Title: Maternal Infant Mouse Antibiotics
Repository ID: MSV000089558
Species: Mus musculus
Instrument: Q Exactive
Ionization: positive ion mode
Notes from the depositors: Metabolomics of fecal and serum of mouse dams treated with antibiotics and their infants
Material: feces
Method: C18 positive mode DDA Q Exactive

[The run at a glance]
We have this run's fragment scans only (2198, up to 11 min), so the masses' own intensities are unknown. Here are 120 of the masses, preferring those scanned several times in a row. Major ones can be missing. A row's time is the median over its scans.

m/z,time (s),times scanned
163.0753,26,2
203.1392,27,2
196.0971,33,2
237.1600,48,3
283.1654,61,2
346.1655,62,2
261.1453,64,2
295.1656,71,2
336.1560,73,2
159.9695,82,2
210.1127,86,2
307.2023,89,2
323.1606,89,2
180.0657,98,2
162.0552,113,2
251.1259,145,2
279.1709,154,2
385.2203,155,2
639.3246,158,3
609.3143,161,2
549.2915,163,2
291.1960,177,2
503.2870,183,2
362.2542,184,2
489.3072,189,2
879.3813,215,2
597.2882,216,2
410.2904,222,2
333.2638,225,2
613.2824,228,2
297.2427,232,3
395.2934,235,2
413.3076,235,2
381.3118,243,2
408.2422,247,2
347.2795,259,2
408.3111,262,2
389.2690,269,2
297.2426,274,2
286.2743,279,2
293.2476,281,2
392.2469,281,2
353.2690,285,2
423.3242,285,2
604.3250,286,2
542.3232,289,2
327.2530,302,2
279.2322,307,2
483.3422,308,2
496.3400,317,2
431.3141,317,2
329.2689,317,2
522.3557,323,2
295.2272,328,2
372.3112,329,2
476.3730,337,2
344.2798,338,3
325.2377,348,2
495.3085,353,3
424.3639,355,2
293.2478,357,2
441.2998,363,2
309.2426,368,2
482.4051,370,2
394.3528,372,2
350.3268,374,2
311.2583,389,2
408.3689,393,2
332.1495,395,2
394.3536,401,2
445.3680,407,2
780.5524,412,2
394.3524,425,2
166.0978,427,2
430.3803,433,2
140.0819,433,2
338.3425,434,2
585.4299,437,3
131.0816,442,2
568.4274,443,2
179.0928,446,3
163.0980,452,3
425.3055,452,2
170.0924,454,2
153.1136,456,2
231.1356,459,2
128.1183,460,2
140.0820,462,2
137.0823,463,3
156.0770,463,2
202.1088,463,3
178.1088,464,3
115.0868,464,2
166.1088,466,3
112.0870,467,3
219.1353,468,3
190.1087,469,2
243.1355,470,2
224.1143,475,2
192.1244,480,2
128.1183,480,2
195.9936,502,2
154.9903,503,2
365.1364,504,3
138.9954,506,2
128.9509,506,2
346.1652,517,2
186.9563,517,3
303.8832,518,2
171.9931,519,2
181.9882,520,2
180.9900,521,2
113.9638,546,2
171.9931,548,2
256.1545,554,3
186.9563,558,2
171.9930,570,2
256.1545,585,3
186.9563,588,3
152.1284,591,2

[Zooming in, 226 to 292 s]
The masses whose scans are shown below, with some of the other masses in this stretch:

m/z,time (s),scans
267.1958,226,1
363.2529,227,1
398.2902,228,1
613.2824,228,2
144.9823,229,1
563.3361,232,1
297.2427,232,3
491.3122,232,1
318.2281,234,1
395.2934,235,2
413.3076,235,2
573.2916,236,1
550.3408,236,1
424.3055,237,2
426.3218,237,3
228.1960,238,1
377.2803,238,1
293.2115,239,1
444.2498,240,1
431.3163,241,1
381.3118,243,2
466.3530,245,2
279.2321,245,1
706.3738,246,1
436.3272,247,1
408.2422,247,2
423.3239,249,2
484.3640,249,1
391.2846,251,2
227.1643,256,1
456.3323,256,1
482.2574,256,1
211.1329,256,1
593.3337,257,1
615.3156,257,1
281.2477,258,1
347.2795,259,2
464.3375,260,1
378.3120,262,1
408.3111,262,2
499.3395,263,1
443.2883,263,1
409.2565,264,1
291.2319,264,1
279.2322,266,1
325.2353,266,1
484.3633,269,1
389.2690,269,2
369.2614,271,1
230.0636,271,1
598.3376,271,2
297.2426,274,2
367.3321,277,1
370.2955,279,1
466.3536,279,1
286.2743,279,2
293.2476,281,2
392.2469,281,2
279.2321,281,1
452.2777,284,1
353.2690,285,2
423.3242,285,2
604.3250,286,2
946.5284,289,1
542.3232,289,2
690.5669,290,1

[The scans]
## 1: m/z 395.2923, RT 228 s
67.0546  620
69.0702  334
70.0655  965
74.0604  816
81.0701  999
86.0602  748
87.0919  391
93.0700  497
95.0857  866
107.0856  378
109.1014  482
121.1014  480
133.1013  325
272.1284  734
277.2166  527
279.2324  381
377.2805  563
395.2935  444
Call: Fragments with one fitting formula: 95.0857 C7H11+, 86.0602 C4H8NO+, 81.0701 C6H9+, 74.0604 C3H8NO+, 70.0655 C4H8N+.

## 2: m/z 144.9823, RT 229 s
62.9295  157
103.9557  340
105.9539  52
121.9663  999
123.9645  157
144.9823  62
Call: Reads as inorganic or metal-containing ion.

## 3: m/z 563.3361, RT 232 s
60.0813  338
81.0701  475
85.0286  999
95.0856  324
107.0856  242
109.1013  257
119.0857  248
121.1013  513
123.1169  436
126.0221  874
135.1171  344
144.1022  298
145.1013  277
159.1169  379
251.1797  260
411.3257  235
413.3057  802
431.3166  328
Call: Likely formula C27H50N2O8S ([M+H]+, ion C27H51N2O8S+).
Possible structures for C27H50N2O8S [M+H]+ (probability): C[N+](C)(C)CC(CC(=O)[O-])OC(=O)CCCCCCCC=CCCCCCCCC(=O)NCCS(=O)(=O)O (in silico), p=0.19 | other, p=0.81

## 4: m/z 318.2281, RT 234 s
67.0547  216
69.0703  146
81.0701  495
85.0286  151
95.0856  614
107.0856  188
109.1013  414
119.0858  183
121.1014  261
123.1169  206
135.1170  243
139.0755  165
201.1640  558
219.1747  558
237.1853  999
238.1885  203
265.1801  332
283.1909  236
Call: Peaks explained: 237.1853 C15H25O2+, 95.0856 C7H11+. Likely formula C16H28O5 ([M+NH4]+, ion C16H32NO5+).

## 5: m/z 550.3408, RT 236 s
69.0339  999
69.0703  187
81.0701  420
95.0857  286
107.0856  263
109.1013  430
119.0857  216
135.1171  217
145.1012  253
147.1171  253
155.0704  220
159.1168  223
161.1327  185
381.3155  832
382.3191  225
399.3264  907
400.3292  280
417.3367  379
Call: Assigned ions: 145.1012 C11H13+, 109.1013 C8H13+, 107.0856 C8H11+, 95.0857 C7H11+, 81.0701 C6H9+, 69.0339 C4H5O+. Likely formula C27H48O8S ([M+NH4]+, ion C27H52NO8S+).

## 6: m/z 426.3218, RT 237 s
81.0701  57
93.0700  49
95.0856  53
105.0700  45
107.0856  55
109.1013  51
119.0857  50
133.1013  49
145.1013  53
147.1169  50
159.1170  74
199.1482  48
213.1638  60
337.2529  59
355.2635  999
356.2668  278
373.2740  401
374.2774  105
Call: Fragments: 373.2740 C24H37O3+, 355.2635 C24H35O2+, 337.2529 C24H33O+, 213.1638 C16H21+, 159.1170 C12H15+, 81.0701 C6H9+. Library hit: cholic acid; C24H40O5; [M+NH4]+; CC(CCC(=O)O)C1CCC2C3C(O)CC4CC(O)CCC4(C)C3CC(O)C12C.

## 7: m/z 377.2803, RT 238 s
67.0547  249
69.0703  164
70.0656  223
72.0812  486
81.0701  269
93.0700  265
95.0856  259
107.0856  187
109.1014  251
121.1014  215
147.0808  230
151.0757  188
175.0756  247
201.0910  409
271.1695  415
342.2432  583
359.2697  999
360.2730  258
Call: Assigned product ions: 359.2697 C22H35N2O2+, 342.2432 C22H32NO2+. Ion formula C22H37N2O3+; adduct and structure open.

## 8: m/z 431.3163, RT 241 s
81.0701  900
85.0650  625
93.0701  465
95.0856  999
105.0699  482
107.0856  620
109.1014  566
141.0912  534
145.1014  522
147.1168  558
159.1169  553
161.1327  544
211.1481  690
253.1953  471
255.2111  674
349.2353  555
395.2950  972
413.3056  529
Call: Fragments: 395.2950 C27H39O2+, 95.0856 C7H11+, 81.0701 C6H9+. Likely formula C27H42O4 ([M+H]+, ion C27H43O4+).

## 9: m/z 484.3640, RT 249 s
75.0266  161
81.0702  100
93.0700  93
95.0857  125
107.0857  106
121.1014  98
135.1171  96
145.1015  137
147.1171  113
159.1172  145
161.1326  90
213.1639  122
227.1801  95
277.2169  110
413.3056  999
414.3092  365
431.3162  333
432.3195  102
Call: Assigned ions: 431.3162 C27H43O4+, 413.3056 C27H41O3+, 159.1172 C12H15+. Likely formula C27H46O6 ([M+NH4]+, ion C27H50NO6+).
Possible structures for C27H46O6 [M+NH4]+ (probability): CC(CCC(O)C(C)C(=O)O)C1CCC2C3C(O)CC4CC(O)CCC4(C)C3CC(O)C12C, p=0.13 | CC(CCCC(C)(O)C(=O)O)C1CCC2C3C(O)CC4CC(O)CCC4(C)C3CC(O)C12C, p=0.11 | CC(CCC(O)C(C)C(=O)O)C1C(O)CC2C3C(O)CC4CC(O)CCC4(C)C3CCC21C, p=0.03 | other, p=0.73

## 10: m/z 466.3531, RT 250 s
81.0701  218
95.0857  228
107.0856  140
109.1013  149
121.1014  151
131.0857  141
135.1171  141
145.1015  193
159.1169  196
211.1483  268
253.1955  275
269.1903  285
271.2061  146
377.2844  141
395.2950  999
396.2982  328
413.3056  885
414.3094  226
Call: Fragments: 413.3056 C27H41O3+, 395.2950 C27H39O2+, 253.1955 C19H25+, 211.1483 C16H19+, 95.0857 C7H11+, 81.0701 C6H9+. Likely formula C27H44O5 ([M+NH4]+, ion C27H48NO5+). Likely class: Steroids and steroid derivatives.
Possible structures for C27H44O5 [M+NH4]+ (probability): CC(=CCCC(C)C1CCC2C3C(O)CC4CC(O)CCC4(C)C3CC(O)C12C)C(=O)O, p=0.16 | C=CCC1C(O)C2C(CC(O)C3(C)C(C(C)CCC(=O)O)CCC23)C2(C)CCC(O)CC12, p=0.07 | other, p=0.77

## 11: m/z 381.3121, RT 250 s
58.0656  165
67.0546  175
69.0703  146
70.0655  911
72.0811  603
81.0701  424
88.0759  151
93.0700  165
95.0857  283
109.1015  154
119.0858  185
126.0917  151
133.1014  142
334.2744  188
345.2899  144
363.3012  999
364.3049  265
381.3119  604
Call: Assigned ions: 363.3012 C22H39N2O2+, 81.0701 C6H9+, 72.0811 C4H10N+, 70.0655 C4H8N+. Likely formula C22H40N2O3 ([M+H]+, ion C22H41N2O3+).

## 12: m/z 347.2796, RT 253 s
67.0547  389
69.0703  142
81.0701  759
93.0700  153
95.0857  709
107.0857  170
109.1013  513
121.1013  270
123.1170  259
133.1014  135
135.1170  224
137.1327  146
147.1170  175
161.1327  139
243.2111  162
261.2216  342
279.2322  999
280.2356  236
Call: Peaks explained: 279.2322 C18H31O2+, 109.1013 C8H13+, 95.0857 C7H11+, 81.0701 C6H9+. Likely formula C19H38O5 ([M+H]+, ion C19H39O5+).
Possible structures for C19H38O5 [M+H]+ (probability): methyl 9,10,18-trihydroxyoctadecanoate, COC(=O)CCCCCCCC(O)C(O)CCCCCCCCO, p=0.04 | 9,18-dihydroxy-10-methoxyoctadecanoic acid, COC(CCCCCCCCO)C(O)CCCCCCCC(=O)O, p=0.04 | 10,18-dihydroxy-9-methoxyoctadecanoic acid, COC(CCCCCCCC(=O)O)C(O)CCCCCCCCO, p=0.04 | other, p=0.88

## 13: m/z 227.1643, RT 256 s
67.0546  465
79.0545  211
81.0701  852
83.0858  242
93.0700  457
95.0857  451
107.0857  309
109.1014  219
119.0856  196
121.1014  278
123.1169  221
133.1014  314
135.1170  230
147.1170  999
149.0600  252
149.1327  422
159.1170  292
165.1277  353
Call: Fragments: 147.1170 C11H15+, 81.0701 C6H9+, 67.0546 C5H7+. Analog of FA 12:2;O2; mass difference -1.9793, +CH2 -O. 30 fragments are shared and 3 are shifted. So [M+H]+ of C13H22O3. The formula is firmer than the structure.

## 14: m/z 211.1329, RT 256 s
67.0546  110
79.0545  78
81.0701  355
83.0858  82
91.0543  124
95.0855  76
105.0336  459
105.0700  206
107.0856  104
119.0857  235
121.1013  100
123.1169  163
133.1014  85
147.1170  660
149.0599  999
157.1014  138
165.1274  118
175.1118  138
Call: Ion formula C12H19O3+; adduct and structure open.

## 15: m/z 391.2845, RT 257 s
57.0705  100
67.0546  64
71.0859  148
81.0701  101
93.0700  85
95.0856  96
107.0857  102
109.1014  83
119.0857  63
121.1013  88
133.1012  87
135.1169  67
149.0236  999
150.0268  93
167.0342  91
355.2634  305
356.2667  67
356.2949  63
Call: Assigned product ions: 355.2634 C24H35O2+, 149.0236 C8H5O3+, 107.0857 C8H11+, 81.0701 C6H9+, 71.0859 C5H11+, 57.0705 C4H9+. Ion formula C24H39O4+; adduct and structure open.

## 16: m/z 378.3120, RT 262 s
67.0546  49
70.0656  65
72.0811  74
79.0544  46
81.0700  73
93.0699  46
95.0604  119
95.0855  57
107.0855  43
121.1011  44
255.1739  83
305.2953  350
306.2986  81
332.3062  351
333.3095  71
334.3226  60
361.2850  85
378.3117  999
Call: Peaks explained: 332.3062 C21H38N3+, 305.2953 C20H37N2+, 95.0604 C5H7N2+. Likely formula C22H39N3O2 ([M+H]+, ion C22H40N3O2+).

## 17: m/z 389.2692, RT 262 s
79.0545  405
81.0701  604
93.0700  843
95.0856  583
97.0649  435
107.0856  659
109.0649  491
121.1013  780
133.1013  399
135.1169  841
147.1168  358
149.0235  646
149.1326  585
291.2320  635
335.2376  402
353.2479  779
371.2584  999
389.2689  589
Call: Fragments: 371.2584 C24H35O3+, 353.2479 C24H33O2+, 135.1169 C10H15+, 107.0856 C8H11+, 93.0700 C7H9+, 81.0701 C6H9+. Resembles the [M+H-H2O]+ spectrum of Deoxycholic acid (CC(CCC(=O)O)C1CCC2C3CCC4CC(O)CCC4(C)C3CC(O)C12C, m/z 375.2894); the precursor differs by +O -H2. 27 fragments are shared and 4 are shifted. Ion formula C24H37O4+. The formula is firmer than the structure.

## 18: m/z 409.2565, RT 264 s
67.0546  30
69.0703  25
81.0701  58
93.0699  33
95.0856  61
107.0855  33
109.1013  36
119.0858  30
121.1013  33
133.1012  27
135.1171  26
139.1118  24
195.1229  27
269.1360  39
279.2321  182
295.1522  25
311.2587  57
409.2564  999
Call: Likely formula C21H38O6 ([M+Na]+, ion C21H38NaO6+). This ion alone may not settle the call.

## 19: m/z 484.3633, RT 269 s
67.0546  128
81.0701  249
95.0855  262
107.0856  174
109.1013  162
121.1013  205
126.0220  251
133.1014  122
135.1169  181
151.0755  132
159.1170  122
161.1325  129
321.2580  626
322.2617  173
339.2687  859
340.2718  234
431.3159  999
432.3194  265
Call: Assigned product ions: 431.3159 C27H43O4+, 339.2687 C24H35O+, 321.2580 C24H33+. Likely formula C27H46O6 ([M+NH4]+, ion C27H50NO6+).
Possible structures for C27H46O6 [M+NH4]+ (probability): CC(CCC(=O)OCC(O)CO)C1CCC2C3CCC4CC(O)CCC4(C)C3CC(O)C12C (in silico), p=0.08 | CC(CCC(=O)OCC(O)CO)C1CCC2C3C(O)CC4CC(O)CCC4(C)C3CCC12C (in silico), p=0.03 | other, p=0.89

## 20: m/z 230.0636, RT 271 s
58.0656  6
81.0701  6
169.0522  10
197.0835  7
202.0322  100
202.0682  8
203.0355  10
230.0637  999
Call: Assigned ions: 202.0682 C12H12NS+, 202.0322 C11H8NOS+. Likely formula C13H11NOS ([M+H]+, ion C13H12NOS+).
Possible structures for C13H11NOS [M+H]+ (probability): CCN1C(=O)c2cccc3c(S)ccc1c23 (in silico), p=0.13 | other, p=0.87

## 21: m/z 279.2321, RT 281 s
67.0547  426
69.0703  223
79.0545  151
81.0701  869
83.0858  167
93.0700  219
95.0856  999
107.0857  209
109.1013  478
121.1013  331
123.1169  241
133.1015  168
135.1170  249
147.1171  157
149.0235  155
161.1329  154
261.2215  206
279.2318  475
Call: Assigned product ions: 109.1013 C8H13+, 95.0856 C7H11+, 81.0701 C6H9+, 67.0547 C5H7+. Ion formula C18H31O2+; adduct and structure open.

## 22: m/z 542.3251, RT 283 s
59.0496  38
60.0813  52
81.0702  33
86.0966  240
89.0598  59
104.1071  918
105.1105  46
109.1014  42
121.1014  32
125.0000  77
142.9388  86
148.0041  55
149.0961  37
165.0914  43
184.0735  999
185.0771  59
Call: Assigned ions: 184.0735 C5H15NO4P+, 165.0914 C10H13O2+, 125.0000 C2H6O4P+, 104.1071 C5H14NO+, 86.0966 C5H12N+, 60.0813 C3H10N+. Level 3: LPC 20:5 | C28H48NO7P | [M+H]+.

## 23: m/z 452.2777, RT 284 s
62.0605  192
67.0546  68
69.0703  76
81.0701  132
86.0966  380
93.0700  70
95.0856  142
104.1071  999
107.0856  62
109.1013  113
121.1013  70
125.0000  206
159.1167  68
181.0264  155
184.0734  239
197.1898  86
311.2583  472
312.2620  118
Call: Fragment formulas: 311.2583 C19H35O3+, 184.0734 C5H15NO4P+, 104.1071 C5H14NO+, 86.0966 C5H12N+. Ion formula C21H43NO7P+; adduct and structure open.

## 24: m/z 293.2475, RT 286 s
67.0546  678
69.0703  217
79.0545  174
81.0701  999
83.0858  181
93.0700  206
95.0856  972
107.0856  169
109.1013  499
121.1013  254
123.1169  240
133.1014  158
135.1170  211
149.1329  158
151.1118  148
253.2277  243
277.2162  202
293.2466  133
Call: Fragment formulas: 95.0856 C7H11+, 81.0701 C6H9+. Ion formula C19H33O2+; adduct and structure open.

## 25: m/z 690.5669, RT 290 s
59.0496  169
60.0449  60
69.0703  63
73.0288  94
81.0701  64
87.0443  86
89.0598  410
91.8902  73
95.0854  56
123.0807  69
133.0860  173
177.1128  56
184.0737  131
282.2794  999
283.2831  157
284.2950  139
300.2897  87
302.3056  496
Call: Fragments with one fitting formula: 133.0860 C6H13O3+, 89.0598 C4H9O2+, 87.0443 C4H7O2+, 73.0288 C3H5O2+, 59.0496 C3H7O+.

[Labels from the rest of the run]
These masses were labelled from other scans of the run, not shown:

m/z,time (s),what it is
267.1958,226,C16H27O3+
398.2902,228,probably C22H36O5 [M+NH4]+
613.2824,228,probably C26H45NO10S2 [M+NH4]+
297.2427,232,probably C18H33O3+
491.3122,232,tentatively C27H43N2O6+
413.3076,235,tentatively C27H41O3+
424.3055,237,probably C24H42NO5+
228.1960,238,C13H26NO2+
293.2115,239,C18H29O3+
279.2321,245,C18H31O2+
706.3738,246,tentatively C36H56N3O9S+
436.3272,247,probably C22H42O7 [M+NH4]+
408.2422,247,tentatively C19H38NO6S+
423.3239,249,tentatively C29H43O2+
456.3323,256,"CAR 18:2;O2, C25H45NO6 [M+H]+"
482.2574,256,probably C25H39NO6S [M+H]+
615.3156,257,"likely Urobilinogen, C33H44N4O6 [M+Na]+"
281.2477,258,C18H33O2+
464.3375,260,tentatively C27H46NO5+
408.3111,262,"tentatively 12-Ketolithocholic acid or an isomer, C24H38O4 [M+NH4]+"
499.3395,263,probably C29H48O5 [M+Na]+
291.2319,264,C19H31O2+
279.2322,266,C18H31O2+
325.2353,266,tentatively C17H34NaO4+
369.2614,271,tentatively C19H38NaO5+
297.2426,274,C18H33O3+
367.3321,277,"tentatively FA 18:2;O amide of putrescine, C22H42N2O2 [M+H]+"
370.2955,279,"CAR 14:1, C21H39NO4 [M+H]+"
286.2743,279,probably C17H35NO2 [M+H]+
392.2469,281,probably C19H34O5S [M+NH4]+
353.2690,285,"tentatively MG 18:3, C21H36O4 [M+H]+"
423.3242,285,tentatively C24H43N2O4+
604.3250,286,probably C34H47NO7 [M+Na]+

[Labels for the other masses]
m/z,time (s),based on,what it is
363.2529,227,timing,probably [M+H-H2O]+ of the molecule that gives 398.2902 (C22H36O5)
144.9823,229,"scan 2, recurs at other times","probably an inorganic or metal-containing ion (perhaps background, or a peak's tail)"
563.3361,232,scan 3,probably C27H50N2O8S [M+H]+
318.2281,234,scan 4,probably C16H28O5 [M+NH4]+
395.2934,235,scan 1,unlabelled
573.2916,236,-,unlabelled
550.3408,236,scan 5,probably C27H48O8S [M+NH4]+
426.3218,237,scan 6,"putatively cholic acid, C24H40O5 [M+NH4]+"
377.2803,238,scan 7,C22H37N2O3+
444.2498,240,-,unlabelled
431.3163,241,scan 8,probably C27H42O4 [M+H]+
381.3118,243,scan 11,probably C22H40N2O3 [M+H]+
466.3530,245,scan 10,probably C27H44O5 [M+NH4]+
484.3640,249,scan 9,probably C27H46O6 [M+NH4]+
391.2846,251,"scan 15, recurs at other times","C24H39O4+ (perhaps background, or a peak's tail)"
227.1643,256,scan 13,probably C13H22O3 [M+H]+
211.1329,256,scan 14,C12H19O3+
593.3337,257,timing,probably [M+H]+ of the molecule that gives 615.3156 (likely Urobilinogen)
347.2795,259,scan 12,probably C19H38O5 [M+H]+
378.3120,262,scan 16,probably C22H39N3O2 [M+H]+
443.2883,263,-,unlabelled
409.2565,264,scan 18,probably C21H38O6 [M+Na]+
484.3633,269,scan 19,probably C27H46O6 [M+NH4]+
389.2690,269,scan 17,C24H37O4+
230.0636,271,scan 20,probably C13H11NOS [M+H]+
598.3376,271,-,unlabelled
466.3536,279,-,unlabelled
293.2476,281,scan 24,C19H33O2+
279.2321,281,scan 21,C18H31O2+
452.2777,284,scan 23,C21H43NO7P+
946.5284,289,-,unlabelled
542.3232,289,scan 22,"LPC 20:5, C28H48NO7P [M+H]+"
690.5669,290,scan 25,unlabelled

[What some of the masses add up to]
- At 228 s, 2 masses probably come from one molecule, C22H36O5: 398.2902 [M+NH4]+ and 363.2529 [M+H-H2O]+.
- At 257 s, 2 masses probably come from one molecule, likely Urobilinogen (C33H44N4O6): 615.3156 [M+Na]+ and 593.3337 [M+H]+.